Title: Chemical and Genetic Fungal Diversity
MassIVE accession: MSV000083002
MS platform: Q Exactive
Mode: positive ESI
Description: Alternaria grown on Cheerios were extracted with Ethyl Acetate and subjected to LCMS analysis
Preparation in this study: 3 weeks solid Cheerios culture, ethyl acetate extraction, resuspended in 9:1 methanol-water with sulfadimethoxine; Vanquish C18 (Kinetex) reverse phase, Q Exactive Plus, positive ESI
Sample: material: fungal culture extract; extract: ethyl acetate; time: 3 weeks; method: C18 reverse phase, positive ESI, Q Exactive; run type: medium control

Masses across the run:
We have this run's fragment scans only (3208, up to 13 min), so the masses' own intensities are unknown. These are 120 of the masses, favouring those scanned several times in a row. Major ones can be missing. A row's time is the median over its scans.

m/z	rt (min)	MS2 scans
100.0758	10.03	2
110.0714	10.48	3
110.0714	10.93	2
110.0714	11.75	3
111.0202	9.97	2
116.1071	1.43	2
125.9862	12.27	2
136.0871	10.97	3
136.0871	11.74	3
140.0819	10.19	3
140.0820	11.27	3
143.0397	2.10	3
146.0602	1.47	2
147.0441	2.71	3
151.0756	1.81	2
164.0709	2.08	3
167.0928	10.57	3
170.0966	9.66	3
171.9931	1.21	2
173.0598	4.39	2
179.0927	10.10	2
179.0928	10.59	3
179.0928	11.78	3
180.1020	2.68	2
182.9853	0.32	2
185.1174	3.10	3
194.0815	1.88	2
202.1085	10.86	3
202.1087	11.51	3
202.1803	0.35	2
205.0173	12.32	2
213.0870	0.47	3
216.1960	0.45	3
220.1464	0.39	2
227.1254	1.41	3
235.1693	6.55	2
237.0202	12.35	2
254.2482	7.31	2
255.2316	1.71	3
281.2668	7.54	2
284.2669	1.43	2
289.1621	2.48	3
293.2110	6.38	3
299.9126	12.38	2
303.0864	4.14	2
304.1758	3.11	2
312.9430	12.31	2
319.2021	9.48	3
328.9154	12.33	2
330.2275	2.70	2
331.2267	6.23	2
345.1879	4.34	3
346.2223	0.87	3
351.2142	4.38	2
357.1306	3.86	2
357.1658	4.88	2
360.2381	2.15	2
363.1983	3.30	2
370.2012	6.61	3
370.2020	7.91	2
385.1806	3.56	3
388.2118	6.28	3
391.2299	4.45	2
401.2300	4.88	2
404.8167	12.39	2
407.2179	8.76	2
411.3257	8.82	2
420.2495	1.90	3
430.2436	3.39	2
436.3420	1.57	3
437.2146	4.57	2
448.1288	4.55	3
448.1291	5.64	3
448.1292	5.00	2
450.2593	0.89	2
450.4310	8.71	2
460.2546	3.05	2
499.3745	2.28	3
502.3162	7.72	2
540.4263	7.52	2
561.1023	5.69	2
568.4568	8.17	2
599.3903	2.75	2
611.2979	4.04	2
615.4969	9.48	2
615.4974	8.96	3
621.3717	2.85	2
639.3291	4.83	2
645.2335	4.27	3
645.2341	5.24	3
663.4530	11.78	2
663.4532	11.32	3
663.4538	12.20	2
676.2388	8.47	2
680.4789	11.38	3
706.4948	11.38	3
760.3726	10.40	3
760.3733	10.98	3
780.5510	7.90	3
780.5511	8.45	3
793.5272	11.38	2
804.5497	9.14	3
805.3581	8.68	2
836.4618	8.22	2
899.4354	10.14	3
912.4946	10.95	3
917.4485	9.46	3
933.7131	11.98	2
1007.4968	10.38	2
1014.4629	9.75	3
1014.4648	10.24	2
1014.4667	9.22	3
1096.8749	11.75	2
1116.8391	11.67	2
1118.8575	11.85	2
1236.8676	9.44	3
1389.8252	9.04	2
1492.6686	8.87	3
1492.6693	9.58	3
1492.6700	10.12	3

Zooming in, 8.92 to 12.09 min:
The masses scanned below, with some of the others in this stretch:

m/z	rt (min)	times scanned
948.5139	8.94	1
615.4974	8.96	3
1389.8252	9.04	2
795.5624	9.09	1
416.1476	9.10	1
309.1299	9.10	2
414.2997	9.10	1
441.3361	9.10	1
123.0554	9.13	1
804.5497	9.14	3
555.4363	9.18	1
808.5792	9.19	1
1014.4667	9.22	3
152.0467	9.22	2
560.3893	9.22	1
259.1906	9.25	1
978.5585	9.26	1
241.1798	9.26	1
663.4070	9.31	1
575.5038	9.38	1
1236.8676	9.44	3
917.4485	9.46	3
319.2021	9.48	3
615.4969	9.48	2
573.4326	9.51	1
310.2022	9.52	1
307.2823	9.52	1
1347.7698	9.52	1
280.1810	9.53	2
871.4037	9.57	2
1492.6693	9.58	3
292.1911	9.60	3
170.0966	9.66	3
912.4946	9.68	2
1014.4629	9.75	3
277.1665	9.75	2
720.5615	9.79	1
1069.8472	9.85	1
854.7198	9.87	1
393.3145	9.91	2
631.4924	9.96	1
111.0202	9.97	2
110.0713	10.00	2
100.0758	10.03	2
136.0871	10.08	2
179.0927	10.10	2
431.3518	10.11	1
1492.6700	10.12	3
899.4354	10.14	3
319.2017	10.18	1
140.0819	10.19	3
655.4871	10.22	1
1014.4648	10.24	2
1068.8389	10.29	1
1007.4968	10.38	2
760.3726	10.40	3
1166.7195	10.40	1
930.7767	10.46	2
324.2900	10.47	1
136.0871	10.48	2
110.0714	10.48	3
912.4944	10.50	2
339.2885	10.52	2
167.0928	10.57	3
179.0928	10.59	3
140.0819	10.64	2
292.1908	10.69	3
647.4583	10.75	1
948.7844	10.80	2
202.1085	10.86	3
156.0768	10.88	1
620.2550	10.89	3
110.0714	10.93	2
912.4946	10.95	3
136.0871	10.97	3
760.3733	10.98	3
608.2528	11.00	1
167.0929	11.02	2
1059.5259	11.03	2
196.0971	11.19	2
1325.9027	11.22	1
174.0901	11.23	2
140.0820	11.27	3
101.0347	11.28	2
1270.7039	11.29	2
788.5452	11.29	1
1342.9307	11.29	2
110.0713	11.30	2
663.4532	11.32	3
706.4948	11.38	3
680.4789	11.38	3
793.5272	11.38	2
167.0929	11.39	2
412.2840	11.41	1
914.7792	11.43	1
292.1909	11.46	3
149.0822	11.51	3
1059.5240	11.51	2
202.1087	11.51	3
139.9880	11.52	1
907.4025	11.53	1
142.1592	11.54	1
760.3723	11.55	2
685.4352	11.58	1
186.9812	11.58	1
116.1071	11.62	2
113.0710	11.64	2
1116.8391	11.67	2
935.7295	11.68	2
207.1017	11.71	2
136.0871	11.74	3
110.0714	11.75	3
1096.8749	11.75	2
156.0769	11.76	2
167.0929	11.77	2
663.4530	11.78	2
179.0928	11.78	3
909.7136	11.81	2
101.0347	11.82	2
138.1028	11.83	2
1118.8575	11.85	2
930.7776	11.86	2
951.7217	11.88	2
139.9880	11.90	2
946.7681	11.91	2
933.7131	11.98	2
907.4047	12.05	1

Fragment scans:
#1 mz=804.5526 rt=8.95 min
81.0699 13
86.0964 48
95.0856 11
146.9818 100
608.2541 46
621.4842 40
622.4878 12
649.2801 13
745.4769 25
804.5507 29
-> Tentatively the lipid PC 36:4 (C44H80NO8P, [M+Na]+). Estimated probability 0.59.
Peak assignments: 81.0699 = C6H9+; 86.0964 = C5H12N+; 95.0856 = C7H11+; 146.9818 = C2H5NaO4P+; 745.4769 = C41H71NaO8P+ loss of C3H9N; 804.5507 = precursor

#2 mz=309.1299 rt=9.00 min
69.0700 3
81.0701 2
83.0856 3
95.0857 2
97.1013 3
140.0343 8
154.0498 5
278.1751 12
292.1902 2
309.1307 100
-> Ion formula probably C14H22NaO6+. This scan alone may not settle the call.

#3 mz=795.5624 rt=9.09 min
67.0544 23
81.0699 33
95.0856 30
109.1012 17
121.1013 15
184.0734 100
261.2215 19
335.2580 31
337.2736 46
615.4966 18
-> Ion formula probably C42H81N2NaO8P+. This ion alone may not settle the call. Estimated probability 0.84.
Peak assignments: 67.0544 = C5H7+; 81.0699 = C6H9+; 95.0856 = C7H11+; 109.1012 = C8H13+; 121.1013 = C9H13+; 261.2215 = C18H29O+

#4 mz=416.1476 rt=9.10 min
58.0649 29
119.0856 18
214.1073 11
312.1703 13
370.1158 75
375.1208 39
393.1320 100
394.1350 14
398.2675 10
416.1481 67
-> Low-mass fragments fit 119.0856 C9H11+, 58.0649 C3H8N+.

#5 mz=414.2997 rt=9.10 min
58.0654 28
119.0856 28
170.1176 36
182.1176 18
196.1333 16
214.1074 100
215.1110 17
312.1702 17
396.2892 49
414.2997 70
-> Ion C26H40NO3+, likely [M+H]+ of C26H39NO3; structure open. Estimated probability 0.97.
Candidates for C26H39NO3 [M+H]+, with the chance of each: CC=C(C)C1C=CC2CC(C)CC(C)C2C1C(O)=C1C(=O)C(C(C)CC)N(C)C1=O, p=8%; Trichobotrysin E, CC=C(C)C1C(C)=CC2CCCC(C)C2C1C(O)=C1C(=O)C(C(C)CC)N(C)C1=O, p=8%; not listed, p=84%
Peak assignments: 58.0654 = C3H8N+; 119.0856 = C9H11+; 170.1176 = C9H16NO2+; 182.1176 = C10H16NO2+; 196.1333 = C11H18NO2+; 396.2892 = C26H38NO2+ loss of H2O; 414.2997 = precursor

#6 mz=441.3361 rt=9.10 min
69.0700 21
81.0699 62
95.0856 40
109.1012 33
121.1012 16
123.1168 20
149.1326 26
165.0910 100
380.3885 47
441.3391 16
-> Ion C29H45O3+, likely [M+H]+ of C29H44O3; structure open. Estimated probability 0.80.
Candidates for C29H44O3 [M+H]+, with the chance of each: Vatiquinone, CC(C)=CCCC(C)=CCCC(C)=CCCC(C)(O)CCC1=C(C)C(=O)C(C)=C(C)C1=O, p=41%; 13'-hydroxy-alpha-tocotrienol, CC(=CCCC(C)=CCCC(C)=CCCC1(C)CCc2c(C)c(O)c(C)c(C)c2O1)CO, p=13%; CC(C)=CCCC(C)=CCCC(C)=CCCC1(C)CCc2c(CO)c(O)c(C)c(C)c2O1, p=6%; not listed, p=40%
Peak assignments: 69.0700 = C5H9+; 81.0699 = C6H9+; 95.0856 = C7H11+; 109.1012 = C8H13+; 121.1012 = C9H13+; 123.1168 = C9H15+; 149.1326 = C11H17+; 165.0910 = C10H13O2+; 441.3391 = precursor

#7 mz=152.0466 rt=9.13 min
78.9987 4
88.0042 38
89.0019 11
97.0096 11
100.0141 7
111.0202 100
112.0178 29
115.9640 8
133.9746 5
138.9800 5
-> Ion formula probably C6H11KNO+. This ion alone may not settle the call. Estimated probability 0.53.
Peak assignments: 111.0202 = C4H8KO+ loss of C2H3N

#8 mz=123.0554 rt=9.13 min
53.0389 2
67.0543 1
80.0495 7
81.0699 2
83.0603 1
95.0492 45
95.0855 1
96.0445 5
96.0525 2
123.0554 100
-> Ion formula C6H7N2O+; adduct and structure open.

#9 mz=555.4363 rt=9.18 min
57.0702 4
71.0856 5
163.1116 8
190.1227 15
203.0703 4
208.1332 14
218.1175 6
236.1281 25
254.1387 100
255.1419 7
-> Ion formula probably C31H59N2O6+. Estimated probability 0.57.
Peak assignments: 57.0702 = C4H9+; 71.0856 = C5H11+; 163.1116 = C11H15O+; 190.1227 = C12H16NO+; 208.1332 = C12H18NO2+; 218.1175 = C13H16NO2+; 236.1281 = C13H18NO3+; 254.1387 = C13H20NO4+

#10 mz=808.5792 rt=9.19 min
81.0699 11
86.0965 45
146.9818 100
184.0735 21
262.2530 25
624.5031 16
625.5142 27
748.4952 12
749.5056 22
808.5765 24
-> Ion C44H84NNaO8P+, likely [M+Na]+ of C44H84NO8P; structure open. Estimated probability 0.71.
Peak assignments: 81.0699 = C6H9+; 86.0965 = C5H12N+; 146.9818 = C2H5NaO4P+; 262.2530 = C18H32N+; 808.5765 = precursor

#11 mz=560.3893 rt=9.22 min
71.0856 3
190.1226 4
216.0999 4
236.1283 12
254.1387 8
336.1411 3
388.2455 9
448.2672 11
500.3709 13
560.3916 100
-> Low-mass fragments fit 71.0856 C5H11+.

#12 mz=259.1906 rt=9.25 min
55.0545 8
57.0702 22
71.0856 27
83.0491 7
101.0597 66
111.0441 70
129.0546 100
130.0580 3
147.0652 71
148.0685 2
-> [M+H]+ of C14H26O4; probably Mono(2-ethylhexyl) adipate, CCCCC(CC)COC(=O)CCCCC(=O)O or a near isomer. Estimated probability 0.83.
Candidates for C14H26O4 [M+H]+, with the chance of each: Mono(2-ethylhexyl) adipate, CCCCC(CC)COC(=O)CCCCC(=O)O, p=40%; Diisobutyl adipate, CC(C)COC(=O)CCCCC(=O)OCC(C)C, p=4%; not listed, p=56%
Peak assignments: 55.0545 = C4H7+; 57.0702 = C4H9+; 71.0856 = C5H11+ loss of C9H16O4; 83.0491 = C5H7O+ loss of C9H20O3; 101.0597 = C5H9O2+ loss of C9H18O2; 111.0441 = C6H7O2+; 129.0546 = C6H9O3+ loss of C8H18O; 147.0652 = C6H11O4+ loss of C8H16

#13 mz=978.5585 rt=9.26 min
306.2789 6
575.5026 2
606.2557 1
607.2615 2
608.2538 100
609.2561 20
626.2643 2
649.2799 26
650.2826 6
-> Ion formula probably C48H82NO19+. What was isolated is the M+2 isotope of that ion. Estimated probability 0.63.

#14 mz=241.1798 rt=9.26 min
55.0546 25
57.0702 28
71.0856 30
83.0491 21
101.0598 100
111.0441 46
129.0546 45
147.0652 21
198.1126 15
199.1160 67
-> Appears at about the same time as scan 12, and the two masses fit one molecule, C14H26O4, as [M+H]+ there and [M+H-H2O]+ here. [M+H-H2O]+ of C14H26O4; a weak lead is Mono(2-ethylhexyl) adipate, CCCCC(CC)COC(=O)CCCCC(=O)O or something close to it. Estimated probability 0.51.
Peak assignments: 55.0546 = C4H7+ loss of C10H18O3; 57.0702 = C4H9+ loss of C10H16O3; 71.0856 = C5H11+ loss of C9H14O3; 83.0491 = C5H7O+ loss of C9H18O2; 101.0598 = C5H9O2+ loss of C9H16O; 111.0441 = C6H7O2+ loss of C8H18O; 129.0546 = C6H9O3+ loss of C8H16

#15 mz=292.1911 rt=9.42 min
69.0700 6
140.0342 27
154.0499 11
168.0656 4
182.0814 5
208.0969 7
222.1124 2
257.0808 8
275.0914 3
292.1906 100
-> Ion C17H26NO3+, likely [M+H]+ of C17H25NO3; structure open. Estimated probability 0.94.
Candidates for C17H25NO3 [M+H]+, with the chance of each: Fusaricide, CCC1Oc2ccn(O)c(=O)c2C2C(C)CC(C)CC12C, p=22%; Chromenopyridin A, COn1ccc2c(c1=O)C1C(C)CC(C)CC1(C)C(C)O2, p=3%; CCC1CC(C)CC2(C)C(C)Oc3ccn(O)c(=O)c3C12 (in silico), p=3%; not listed, p=72%
Peak assignments: 69.0700 = C5H9+; 140.0342 = C6H6NO3+ loss of C11H20; 154.0499 = C7H8NO3+ loss of C10H18; 168.0656 = C8H10NO3+ loss of C9H16; 182.0814 = C9H12NO3+ loss of C8H14; 208.0969 = C11H14NO3+ loss of C6H12; 222.1124 = C12H16NO3+ loss of C5H10; 292.1906 = precursor

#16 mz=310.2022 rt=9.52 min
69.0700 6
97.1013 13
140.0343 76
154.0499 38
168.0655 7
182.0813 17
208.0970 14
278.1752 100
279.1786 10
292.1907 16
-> Ion C17H28NO4+, likely [M+H]+ of C17H27NO4; structure open. Estimated probability 0.99.
Peak assignments: 69.0700 = C5H9+; 97.1013 = C7H13+; 140.0343 = C6H6NO3+ loss of C11H22O; 154.0499 = C7H8NO3+ loss of C10H20O; 168.0655 = C8H10NO3+ loss of C9H18O; 182.0813 = C9H12NO3+ loss of C8H16O; 208.0970 = C11H14NO3+ loss of C6H14O; 278.1752 = C16H24NO3+ loss of CH4O; 292.1907 = C17H26NO3+ loss of H2O

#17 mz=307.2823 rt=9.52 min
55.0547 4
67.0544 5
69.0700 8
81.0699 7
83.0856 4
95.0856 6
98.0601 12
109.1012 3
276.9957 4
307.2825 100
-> Low-mass fragments fit 98.0601 C5H8NO+, 95.0856 C7H11+, 83.0856 C6H11+, 81.0699 C6H9+, 69.0700 C5H9+, 67.0544 C5H7+, 55.0547 C4H7+.

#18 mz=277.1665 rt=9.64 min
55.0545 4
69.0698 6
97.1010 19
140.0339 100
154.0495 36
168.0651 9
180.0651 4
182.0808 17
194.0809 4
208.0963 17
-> Low-mass fragments fit 97.1010 C7H13+, 69.0698 C5H9+.

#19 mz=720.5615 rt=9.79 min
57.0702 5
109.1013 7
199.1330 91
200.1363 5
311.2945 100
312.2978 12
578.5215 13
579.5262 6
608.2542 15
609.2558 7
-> Low-mass fragments fit 109.1013 C8H13+, 57.0702 C4H9+.

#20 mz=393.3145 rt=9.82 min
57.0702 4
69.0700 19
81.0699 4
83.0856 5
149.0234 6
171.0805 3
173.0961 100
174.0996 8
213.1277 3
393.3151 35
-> Ion C28H41O+, likely [M+H]+ of C28H40O; structure open. Estimated probability 0.90. Class: Steroids and steroid derivatives.
Peak assignments: 69.0700 = C5H9+; 83.0856 = C6H11+; 173.0961 = C12H13O+; 393.3151 = precursor

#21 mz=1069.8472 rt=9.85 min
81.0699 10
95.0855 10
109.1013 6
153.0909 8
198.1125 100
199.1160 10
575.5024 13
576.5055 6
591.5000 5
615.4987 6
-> Low-mass fragments fit 109.1013 C8H13+, 95.0855 C7H11+, 81.0699 C6H9+.

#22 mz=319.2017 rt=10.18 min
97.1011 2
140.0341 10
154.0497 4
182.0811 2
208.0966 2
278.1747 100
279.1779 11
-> Ion formula C18H27N2O3+; adduct and structure open. This ion alone may not settle the call. Estimated probability 0.94.
Peak assignments: 140.0341 = C6H6NO3+ loss of C12H21N; 278.1747 = C16H24NO3+ loss of C2H3N

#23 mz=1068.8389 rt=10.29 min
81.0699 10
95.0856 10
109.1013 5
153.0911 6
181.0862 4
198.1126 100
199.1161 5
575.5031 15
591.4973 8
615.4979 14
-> Low-mass fragments fit 109.1013 C8H13+, 95.0856 C7H11+, 81.0699 C6H9+.

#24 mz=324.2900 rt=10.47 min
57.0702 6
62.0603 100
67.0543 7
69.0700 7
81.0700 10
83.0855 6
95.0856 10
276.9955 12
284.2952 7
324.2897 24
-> Tentatively the lipid NAE 18:2 (C20H37NO2, [M+H]+). Estimated probability 0.68.
Peak assignments: 57.0702 = C4H9+; 62.0603 = C2H8NO+; 67.0543 = C5H7+; 69.0700 = C5H9+; 81.0700 = C6H9+; 83.0855 = C6H11+; 95.0856 = C7H11+; 324.2897 = precursor

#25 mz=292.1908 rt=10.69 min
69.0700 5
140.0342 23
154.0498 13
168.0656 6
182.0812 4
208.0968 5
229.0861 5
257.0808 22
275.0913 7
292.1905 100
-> Ion C17H26NO3+, likely [M+H]+ of C17H25NO3; structure open. Estimated probability 0.95.
Candidates for C17H25NO3 [M+H]+, with the chance of each: Fusaricide, CCC1Oc2ccn(O)c(=O)c2C2C(C)CC(C)CC12C, p=22%; Chromenopyridin A, COn1ccc2c(c1=O)C1C(C)CC(C)CC1(C)C(C)O2, p=3%; CCC1CC(C)CC2(C)C(C)Oc3ccn(O)c(=O)c3C12 (in silico), p=3%; not listed, p=72%
Peak assignments: 69.0700 = C5H9+; 140.0342 = C6H6NO3+ loss of C11H20; 154.0498 = C7H8NO3+ loss of C10H18; 168.0656 = C8H10NO3+ loss of C9H16; 182.0812 = C9H12NO3+ loss of C8H14; 208.0968 = C11H14NO3+ loss of C6H12; 292.1905 = precursor

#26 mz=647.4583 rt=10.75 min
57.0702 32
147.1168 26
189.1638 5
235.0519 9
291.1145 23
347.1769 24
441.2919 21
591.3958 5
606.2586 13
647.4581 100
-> Ion C42H64O3P+, likely [M+H]+ of C42H63O3P; structure open. Estimated probability 0.94. Class: Benzene and substituted derivatives.
Peak assignments: 57.0702 = C4H9+; 147.1168 = C11H15+; 189.1638 = C14H21+; 235.0519 = C12H12O3P+; 291.1145 = C16H20O3P+; 347.1769 = C20H28O3P+; 591.3958 = C38H56O3P+ loss of C4H8; 647.4581 = precursor

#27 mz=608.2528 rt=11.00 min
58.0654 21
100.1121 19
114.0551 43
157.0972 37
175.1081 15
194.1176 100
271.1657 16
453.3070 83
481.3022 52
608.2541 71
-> Low-mass fragments fit 157.0972 C7H13N2O2+, 114.0551 C5H8NO2+, 100.1121 C6H14N+, 58.0654 C3H8N+.

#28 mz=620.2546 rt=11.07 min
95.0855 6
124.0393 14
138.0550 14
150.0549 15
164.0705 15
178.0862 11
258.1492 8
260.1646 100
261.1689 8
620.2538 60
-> The ion is best explained as C27H42NO15+.
Peak assignments: 95.0855 = C7H11+; 150.0549 = C8H8NO2+; 164.0705 = C9H10NO2+; 178.0862 = C10H12NO2+; 258.1492 = C16H20NO2+; 260.1646 = C16H22NO2+; 620.2538 = precursor

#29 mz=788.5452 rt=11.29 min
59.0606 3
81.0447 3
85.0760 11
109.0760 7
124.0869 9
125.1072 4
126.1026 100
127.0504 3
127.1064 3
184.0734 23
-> Low-mass fragments fit 126.1026 C6H12N3+, 124.0869 C6H10N3+, 109.0760 C6H9N2+, 85.0760 C4H9N2+.

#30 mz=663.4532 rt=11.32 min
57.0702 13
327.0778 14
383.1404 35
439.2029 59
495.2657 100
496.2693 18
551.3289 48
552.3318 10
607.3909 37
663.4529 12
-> Level 2: Tris(2,4-di-tert-butylphenyl)phosphate | C42H63O4P | [M+H]+ | CC(C)(C)c1ccc(OP(=O)(Oc2ccc(C(C)(C)C)cc2C(C)(C)C)Oc2ccc(C(C)(C)C)cc2C(C)(C)C)c(C(C)(C)C)c1.
Peak assignments: 327.0778 = C18H16O4P+; 383.1404 = C22H24O4P+; 439.2029 = C26H32O4P+; 495.2657 = C30H40O4P+ loss of C12H24; 551.3289 = C34H48O4P+ loss of C8H16; 607.3909 = C38H56O4P+ loss of C4H8; 663.4529 = precursor

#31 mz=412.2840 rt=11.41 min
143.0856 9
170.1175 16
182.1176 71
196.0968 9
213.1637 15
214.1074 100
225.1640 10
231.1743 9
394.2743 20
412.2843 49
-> Ion formula C26H38NO3+; adduct and structure open. Estimated probability 0.99. Class: Prenol lipids.
Peak assignments: 143.0856 = C11H11+; 170.1175 = C9H16NO2+; 182.1176 = C10H16NO2+; 196.0968 = C10H14NO3+; 213.1637 = C16H21+ loss of C10H17NO3; 225.1640 = C17H21+ loss of C9H17NO3; 231.1743 = C16H23O+ loss of C10H15NO2; 394.2743 = C26H36NO2+ loss of H2O; 412.2843 = precursor

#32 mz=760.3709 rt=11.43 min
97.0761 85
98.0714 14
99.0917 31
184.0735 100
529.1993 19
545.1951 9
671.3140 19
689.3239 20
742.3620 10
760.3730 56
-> Low-mass fragments fit 99.0917 C5H11N2+, 98.0714 C4H8N3+, 97.0761 C5H9N2+.

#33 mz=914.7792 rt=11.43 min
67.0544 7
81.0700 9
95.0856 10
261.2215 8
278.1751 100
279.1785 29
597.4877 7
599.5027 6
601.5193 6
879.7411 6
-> Ion formula C57H104NO7+; adduct and structure open. This scan alone may not settle the call. Estimated probability 0.94.
Peak assignments: 67.0544 = C5H7+; 81.0700 = C6H9+; 95.0856 = C7H11+; 261.2215 = C18H29O+; 278.1751 = C16H24NO3+; 597.4877 = C39H65O4+; 599.5027 = C39H67O4+; 601.5193 = C39H69O4+; 879.7411 = C57H99O6+ loss of H2O + NH3

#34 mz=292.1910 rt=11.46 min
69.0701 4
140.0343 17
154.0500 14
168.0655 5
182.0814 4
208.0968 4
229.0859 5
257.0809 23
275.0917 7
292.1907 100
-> Ion C17H26NO3+, likely [M+H]+ of C17H25NO3; structure open. Estimated probability 0.95.
Candidates for C17H25NO3 [M+H]+, with the chance of each: Fusaricide, CCC1Oc2ccn(O)c(=O)c2C2C(C)CC(C)CC12C, p=22%; Chromenopyridin A, COn1ccc2c(c1=O)C1C(C)CC(C)CC1(C)C(C)O2, p=3%; CCC1CC(C)CC2(C)C(C)Oc3ccn(O)c(=O)c3C12 (in silico), p=3%; not listed, p=72%
Peak assignments: 69.0701 = C5H9+; 140.0343 = C6H6NO3+ loss of C11H20; 154.0500 = C7H8NO3+ loss of C10H18; 168.0655 = C8H10NO3+ loss of C9H16; 182.0814 = C9H12NO3+ loss of C8H14; 208.0968 = C11H14NO3+ loss of C6H12; 292.1907 = precursor

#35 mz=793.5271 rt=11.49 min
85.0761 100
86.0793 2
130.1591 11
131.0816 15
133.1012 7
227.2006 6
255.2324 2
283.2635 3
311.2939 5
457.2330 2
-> Low-mass fragments fit 133.1012 C10H13+, 131.0816 C5H11N2O2+, 130.1591 C8H20N+, 85.0761 C4H9N2+.

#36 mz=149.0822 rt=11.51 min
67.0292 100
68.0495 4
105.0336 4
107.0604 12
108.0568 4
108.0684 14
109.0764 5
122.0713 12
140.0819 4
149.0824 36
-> Ion C7H9N4+, likely [M+H]+ of C7H8N4; structure open. Estimated probability 0.80.
Candidates for C7H8N4 [M+H]+, with the chance of each: (4,6-Dimethylpyrimidin-2-yl)cyanamide, Cc1cc(C)nc(NC#N)n1, p=9%; (2,6-dimethylpyrimidin-4-yl)cyanamide, Cc1cc(NC#N)nc(C)n1, p=9%; 5,7-dimethyl-[1,2,4]triazolo[1,5-a]pyrimidine, Cc1cc(C)n2ncnc2n1, p=6%; not listed, p=76%
Peak assignments: 67.0292 = C3H3N2+ loss of C4H6N2; 107.0604 = C6H7N2+ loss of CH2N2; 108.0684 = C6H8N2+•; 109.0764 = C6H9N2+ loss of CN2; 122.0713 = C6H8N3+ loss of HCN; 149.0824 = precursor

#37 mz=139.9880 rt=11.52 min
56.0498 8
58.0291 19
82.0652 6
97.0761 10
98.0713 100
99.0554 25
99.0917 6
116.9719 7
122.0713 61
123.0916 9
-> No annotation.

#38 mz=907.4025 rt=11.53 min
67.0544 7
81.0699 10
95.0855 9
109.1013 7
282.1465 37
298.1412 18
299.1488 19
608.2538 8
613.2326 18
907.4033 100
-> Low-mass fragments fit 109.1013 C8H13+, 95.0855 C7H11+, 81.0699 C6H9+, 67.0544 C5H7+.

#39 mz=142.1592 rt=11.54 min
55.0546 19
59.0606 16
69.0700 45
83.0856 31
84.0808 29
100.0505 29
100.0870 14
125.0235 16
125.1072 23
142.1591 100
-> Ion formula C9H20N+; adduct and structure open.

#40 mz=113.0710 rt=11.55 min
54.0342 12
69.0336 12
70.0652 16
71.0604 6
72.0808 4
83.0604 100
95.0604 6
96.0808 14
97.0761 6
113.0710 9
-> Ion C5H9N2O+, likely [M+H]+ of C5H8N2O; structure open. Estimated probability 0.76.
Peak assignments: 54.0342 = C3H4N+ loss of C2H5NO; 69.0336 = C4H5O+ loss of CH4N2; 70.0652 = C4H8N+ loss of HNCO; 71.0604 = C3H7N2+ loss of C2H2O; 83.0604 = C4H7N2+ loss of CH2O; 95.0604 = C5H7N2+ loss of H2O; 113.0710 = precursor

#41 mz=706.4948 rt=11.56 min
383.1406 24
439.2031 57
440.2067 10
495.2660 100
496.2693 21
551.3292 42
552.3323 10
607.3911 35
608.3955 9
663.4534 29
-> Ranked ion formulas (unconfirmed): C46H64N3O3+ 0.23.

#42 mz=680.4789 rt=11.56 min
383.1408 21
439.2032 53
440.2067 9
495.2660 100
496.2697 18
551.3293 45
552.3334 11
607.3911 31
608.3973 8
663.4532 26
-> This mass peaks at the same time as that of scan 30, and together they fit one molecule, C42H63O4P, as [M+H]+ there and [M+NH4]+ here. Likely Tris(2,4-di-tert-butylphenyl)phosphate, CC(C)(C)c1ccc(OP(=O)(Oc2ccc(C(C)(C)C)cc2C(C)(C)C)Oc2ccc(C(C)(C)C)cc2C(C)(C)C)c(C(C)(C)C)c1 (C42H63O4P, [M+NH4]+). Estimated probability 0.86.
Candidates for C42H63O4P [M+NH4]+, with the chance of each: Tris(2,4-di-tert-butylphenyl)phosphate, CC(C)(C)c1ccc(OP(=O)(Oc2ccc(C(C)(C)C)cc2C(C)(C)C)Oc2ccc(C(C)(C)C)cc2C(C)(C)C)c(C(C)(C)C)c1, p=86%; not listed, p=14%
Peak assignments: 383.1408 = C22H24O4P+; 439.2032 = C26H32O4P+; 495.2660 = C30H40O4P+ loss of C12H27N; 551.3293 = C34H48O4P+ loss of C8H19N; 607.3911 = C38H56O4P+ loss of C4H11N; 663.4532 = C42H64O4P+ loss of NH3

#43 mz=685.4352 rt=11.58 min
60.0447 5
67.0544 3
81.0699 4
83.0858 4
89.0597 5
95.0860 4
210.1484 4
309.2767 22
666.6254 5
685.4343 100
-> Ion formula C42H63NaO4P+; adduct and structure open. This ion alone may not settle the call.

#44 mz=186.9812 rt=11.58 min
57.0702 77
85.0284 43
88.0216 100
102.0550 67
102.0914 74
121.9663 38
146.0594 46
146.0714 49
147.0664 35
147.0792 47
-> No confident match or formula.

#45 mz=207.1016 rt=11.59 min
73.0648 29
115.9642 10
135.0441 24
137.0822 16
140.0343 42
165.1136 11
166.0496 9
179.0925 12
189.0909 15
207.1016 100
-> Neutral losses: H2O to 189.0909. Low-mass fragments fit 73.0648 C4H9O+.

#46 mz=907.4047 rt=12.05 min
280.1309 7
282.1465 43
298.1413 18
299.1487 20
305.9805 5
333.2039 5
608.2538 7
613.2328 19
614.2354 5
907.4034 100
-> No confident match or formula.

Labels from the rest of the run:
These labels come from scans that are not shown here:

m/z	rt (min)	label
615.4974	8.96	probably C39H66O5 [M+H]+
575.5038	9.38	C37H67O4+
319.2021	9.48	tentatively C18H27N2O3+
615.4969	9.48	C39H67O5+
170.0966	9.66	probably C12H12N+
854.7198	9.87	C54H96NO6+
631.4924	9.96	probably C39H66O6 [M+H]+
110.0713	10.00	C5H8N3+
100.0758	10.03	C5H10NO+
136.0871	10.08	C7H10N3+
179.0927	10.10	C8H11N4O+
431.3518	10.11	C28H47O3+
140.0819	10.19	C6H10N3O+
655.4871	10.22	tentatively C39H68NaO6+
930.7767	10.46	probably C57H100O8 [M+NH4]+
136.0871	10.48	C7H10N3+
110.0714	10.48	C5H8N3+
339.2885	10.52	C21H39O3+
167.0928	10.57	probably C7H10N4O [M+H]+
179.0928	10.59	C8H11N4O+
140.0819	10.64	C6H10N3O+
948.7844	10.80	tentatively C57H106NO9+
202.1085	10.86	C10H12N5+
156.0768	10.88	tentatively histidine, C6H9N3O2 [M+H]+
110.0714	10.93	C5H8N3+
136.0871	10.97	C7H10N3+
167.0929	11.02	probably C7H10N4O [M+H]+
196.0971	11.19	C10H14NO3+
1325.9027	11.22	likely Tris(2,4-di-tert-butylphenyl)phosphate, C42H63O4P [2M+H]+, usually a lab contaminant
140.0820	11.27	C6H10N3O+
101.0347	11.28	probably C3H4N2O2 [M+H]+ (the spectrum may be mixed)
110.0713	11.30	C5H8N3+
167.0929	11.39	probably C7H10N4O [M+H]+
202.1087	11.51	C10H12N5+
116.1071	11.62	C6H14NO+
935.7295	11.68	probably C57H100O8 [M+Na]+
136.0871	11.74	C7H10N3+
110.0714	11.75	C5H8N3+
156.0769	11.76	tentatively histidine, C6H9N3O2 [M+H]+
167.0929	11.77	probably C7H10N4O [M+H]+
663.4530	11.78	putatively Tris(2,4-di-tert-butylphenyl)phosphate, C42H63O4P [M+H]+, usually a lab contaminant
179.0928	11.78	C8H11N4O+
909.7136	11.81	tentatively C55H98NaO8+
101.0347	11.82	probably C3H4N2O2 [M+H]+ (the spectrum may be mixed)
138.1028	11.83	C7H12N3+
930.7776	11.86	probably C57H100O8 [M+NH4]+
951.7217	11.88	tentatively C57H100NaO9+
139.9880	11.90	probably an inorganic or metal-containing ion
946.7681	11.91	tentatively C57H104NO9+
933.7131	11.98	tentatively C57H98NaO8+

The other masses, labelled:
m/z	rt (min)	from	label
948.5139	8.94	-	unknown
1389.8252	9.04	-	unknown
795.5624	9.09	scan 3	tentatively C42H81N2NaO8P+
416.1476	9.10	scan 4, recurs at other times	unknown (perhaps background, or a peak's tail)
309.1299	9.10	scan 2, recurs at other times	tentatively C14H22NaO6+ (perhaps background, or a peak's tail)
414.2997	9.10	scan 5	probably C26H39NO3 [M+H]+
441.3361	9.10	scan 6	probably C29H44O3 [M+H]+
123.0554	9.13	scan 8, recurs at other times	probably C6H7N2O+ (perhaps background, or a peak's tail)
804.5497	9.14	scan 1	tentatively PC 36:4, C44H80NO8P [M+Na]+
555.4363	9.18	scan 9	tentatively C31H59N2O6+
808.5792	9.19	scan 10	probably C44H84NO8P [M+Na]+
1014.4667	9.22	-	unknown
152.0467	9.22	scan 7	tentatively C6H11KNO+
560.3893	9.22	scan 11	unknown
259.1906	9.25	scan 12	likely Mono(2-ethylhexyl) adipate or an isomer, C14H26O4 [M+H]+, usually a lab contaminant
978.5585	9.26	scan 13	perhaps an isotope peak of C48H82NO19+
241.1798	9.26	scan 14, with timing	probably [M+H-H2O]+ of the molecule that gives 259.1906 (likely Mono(2-ethylhexyl) adipate or an isomer), usually a lab contaminant
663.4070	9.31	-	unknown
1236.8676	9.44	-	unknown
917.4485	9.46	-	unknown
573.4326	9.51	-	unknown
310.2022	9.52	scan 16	probably C17H27NO4 [M+H]+
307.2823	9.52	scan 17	unknown
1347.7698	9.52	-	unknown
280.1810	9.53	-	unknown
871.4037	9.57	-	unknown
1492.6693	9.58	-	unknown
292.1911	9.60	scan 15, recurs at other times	probably C17H25NO3 [M+H]+ (perhaps background, or a peak's tail)
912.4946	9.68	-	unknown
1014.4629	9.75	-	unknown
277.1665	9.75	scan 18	unknown
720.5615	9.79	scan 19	unknown
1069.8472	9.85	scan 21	unknown
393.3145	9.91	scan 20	probably C28H40O [M+H]+
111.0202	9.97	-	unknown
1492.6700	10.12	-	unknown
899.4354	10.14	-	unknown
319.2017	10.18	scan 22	probably C18H27N2O3+
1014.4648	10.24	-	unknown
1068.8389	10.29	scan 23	unknown
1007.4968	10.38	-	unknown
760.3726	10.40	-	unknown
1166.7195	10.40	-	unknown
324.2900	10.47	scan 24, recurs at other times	tentatively NAE 18:2, C20H37NO2 [M+H]+ (perhaps background, or a peak's tail)
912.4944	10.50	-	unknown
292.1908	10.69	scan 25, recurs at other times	probably C17H25NO3 [M+H]+ (perhaps background, or a peak's tail)
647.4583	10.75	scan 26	probably C42H63O3P [M+H]+
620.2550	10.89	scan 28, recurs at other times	C27H42NO15+ (perhaps background, or a peak's tail)
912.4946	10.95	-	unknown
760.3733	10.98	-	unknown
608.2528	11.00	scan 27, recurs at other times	unknown (perhaps background, or a peak's tail)
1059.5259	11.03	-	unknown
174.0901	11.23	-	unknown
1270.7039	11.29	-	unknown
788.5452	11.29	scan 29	unknown
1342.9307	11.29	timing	probably [2M+NH4]+ of the molecule that gives 663.4532 (putatively Tris(2,4-di-tert-butylphenyl)phosphate), usually a lab contaminant
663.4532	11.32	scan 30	putatively Tris(2,4-di-tert-butylphenyl)phosphate, C42H63O4P [M+H]+, usually a lab contaminant
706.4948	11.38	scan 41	unknown
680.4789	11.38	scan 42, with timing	probably [M+NH4]+ of the molecule that gives 663.4532 (putatively Tris(2,4-di-tert-butylphenyl)phosphate), usually a lab contaminant
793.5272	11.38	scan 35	unknown
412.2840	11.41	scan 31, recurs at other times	C26H38NO3+ (perhaps background, or a peak's tail)
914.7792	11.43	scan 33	probably C57H104NO7+
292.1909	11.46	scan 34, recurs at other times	probably C17H25NO3 [M+H]+ (perhaps background, or a peak's tail)
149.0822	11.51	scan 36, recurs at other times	probably C7H8N4 [M+H]+ (perhaps background, or a peak's tail)
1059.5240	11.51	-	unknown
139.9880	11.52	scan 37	unknown
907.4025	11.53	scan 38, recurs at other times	unknown (perhaps background, or a peak's tail)
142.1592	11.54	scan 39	probably C9H20N+
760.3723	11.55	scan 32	unknown
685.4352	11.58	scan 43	probably C42H63NaO4P+
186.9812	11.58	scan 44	unknown
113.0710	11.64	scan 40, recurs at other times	probably C5H8N2O [M+H]+ (perhaps background, or a peak's tail)
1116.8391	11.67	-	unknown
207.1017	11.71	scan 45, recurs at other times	unknown (perhaps background, or a peak's tail)
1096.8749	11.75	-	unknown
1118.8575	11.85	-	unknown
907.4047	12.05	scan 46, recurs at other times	unknown (perhaps background, or a peak's tail)

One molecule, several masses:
- At 9.25 min, 2 masses probably come from one molecule, likely Mono(2-ethylhexyl) adipate or an isomer (C14H26O4), usually a lab contaminant: 259.1906 [M+H]+ and 241.1798 [M+H-H2O]+.
- At 11.32 min, 3 masses probably come from one molecule, putatively Tris(2,4-di-tert-butylphenyl)phosphate (C42H63O4P), usually a lab contaminant: 663.4532 [M+H]+, 680.4789 [M+NH4]+ and 1342.9307 [2M+NH4]+.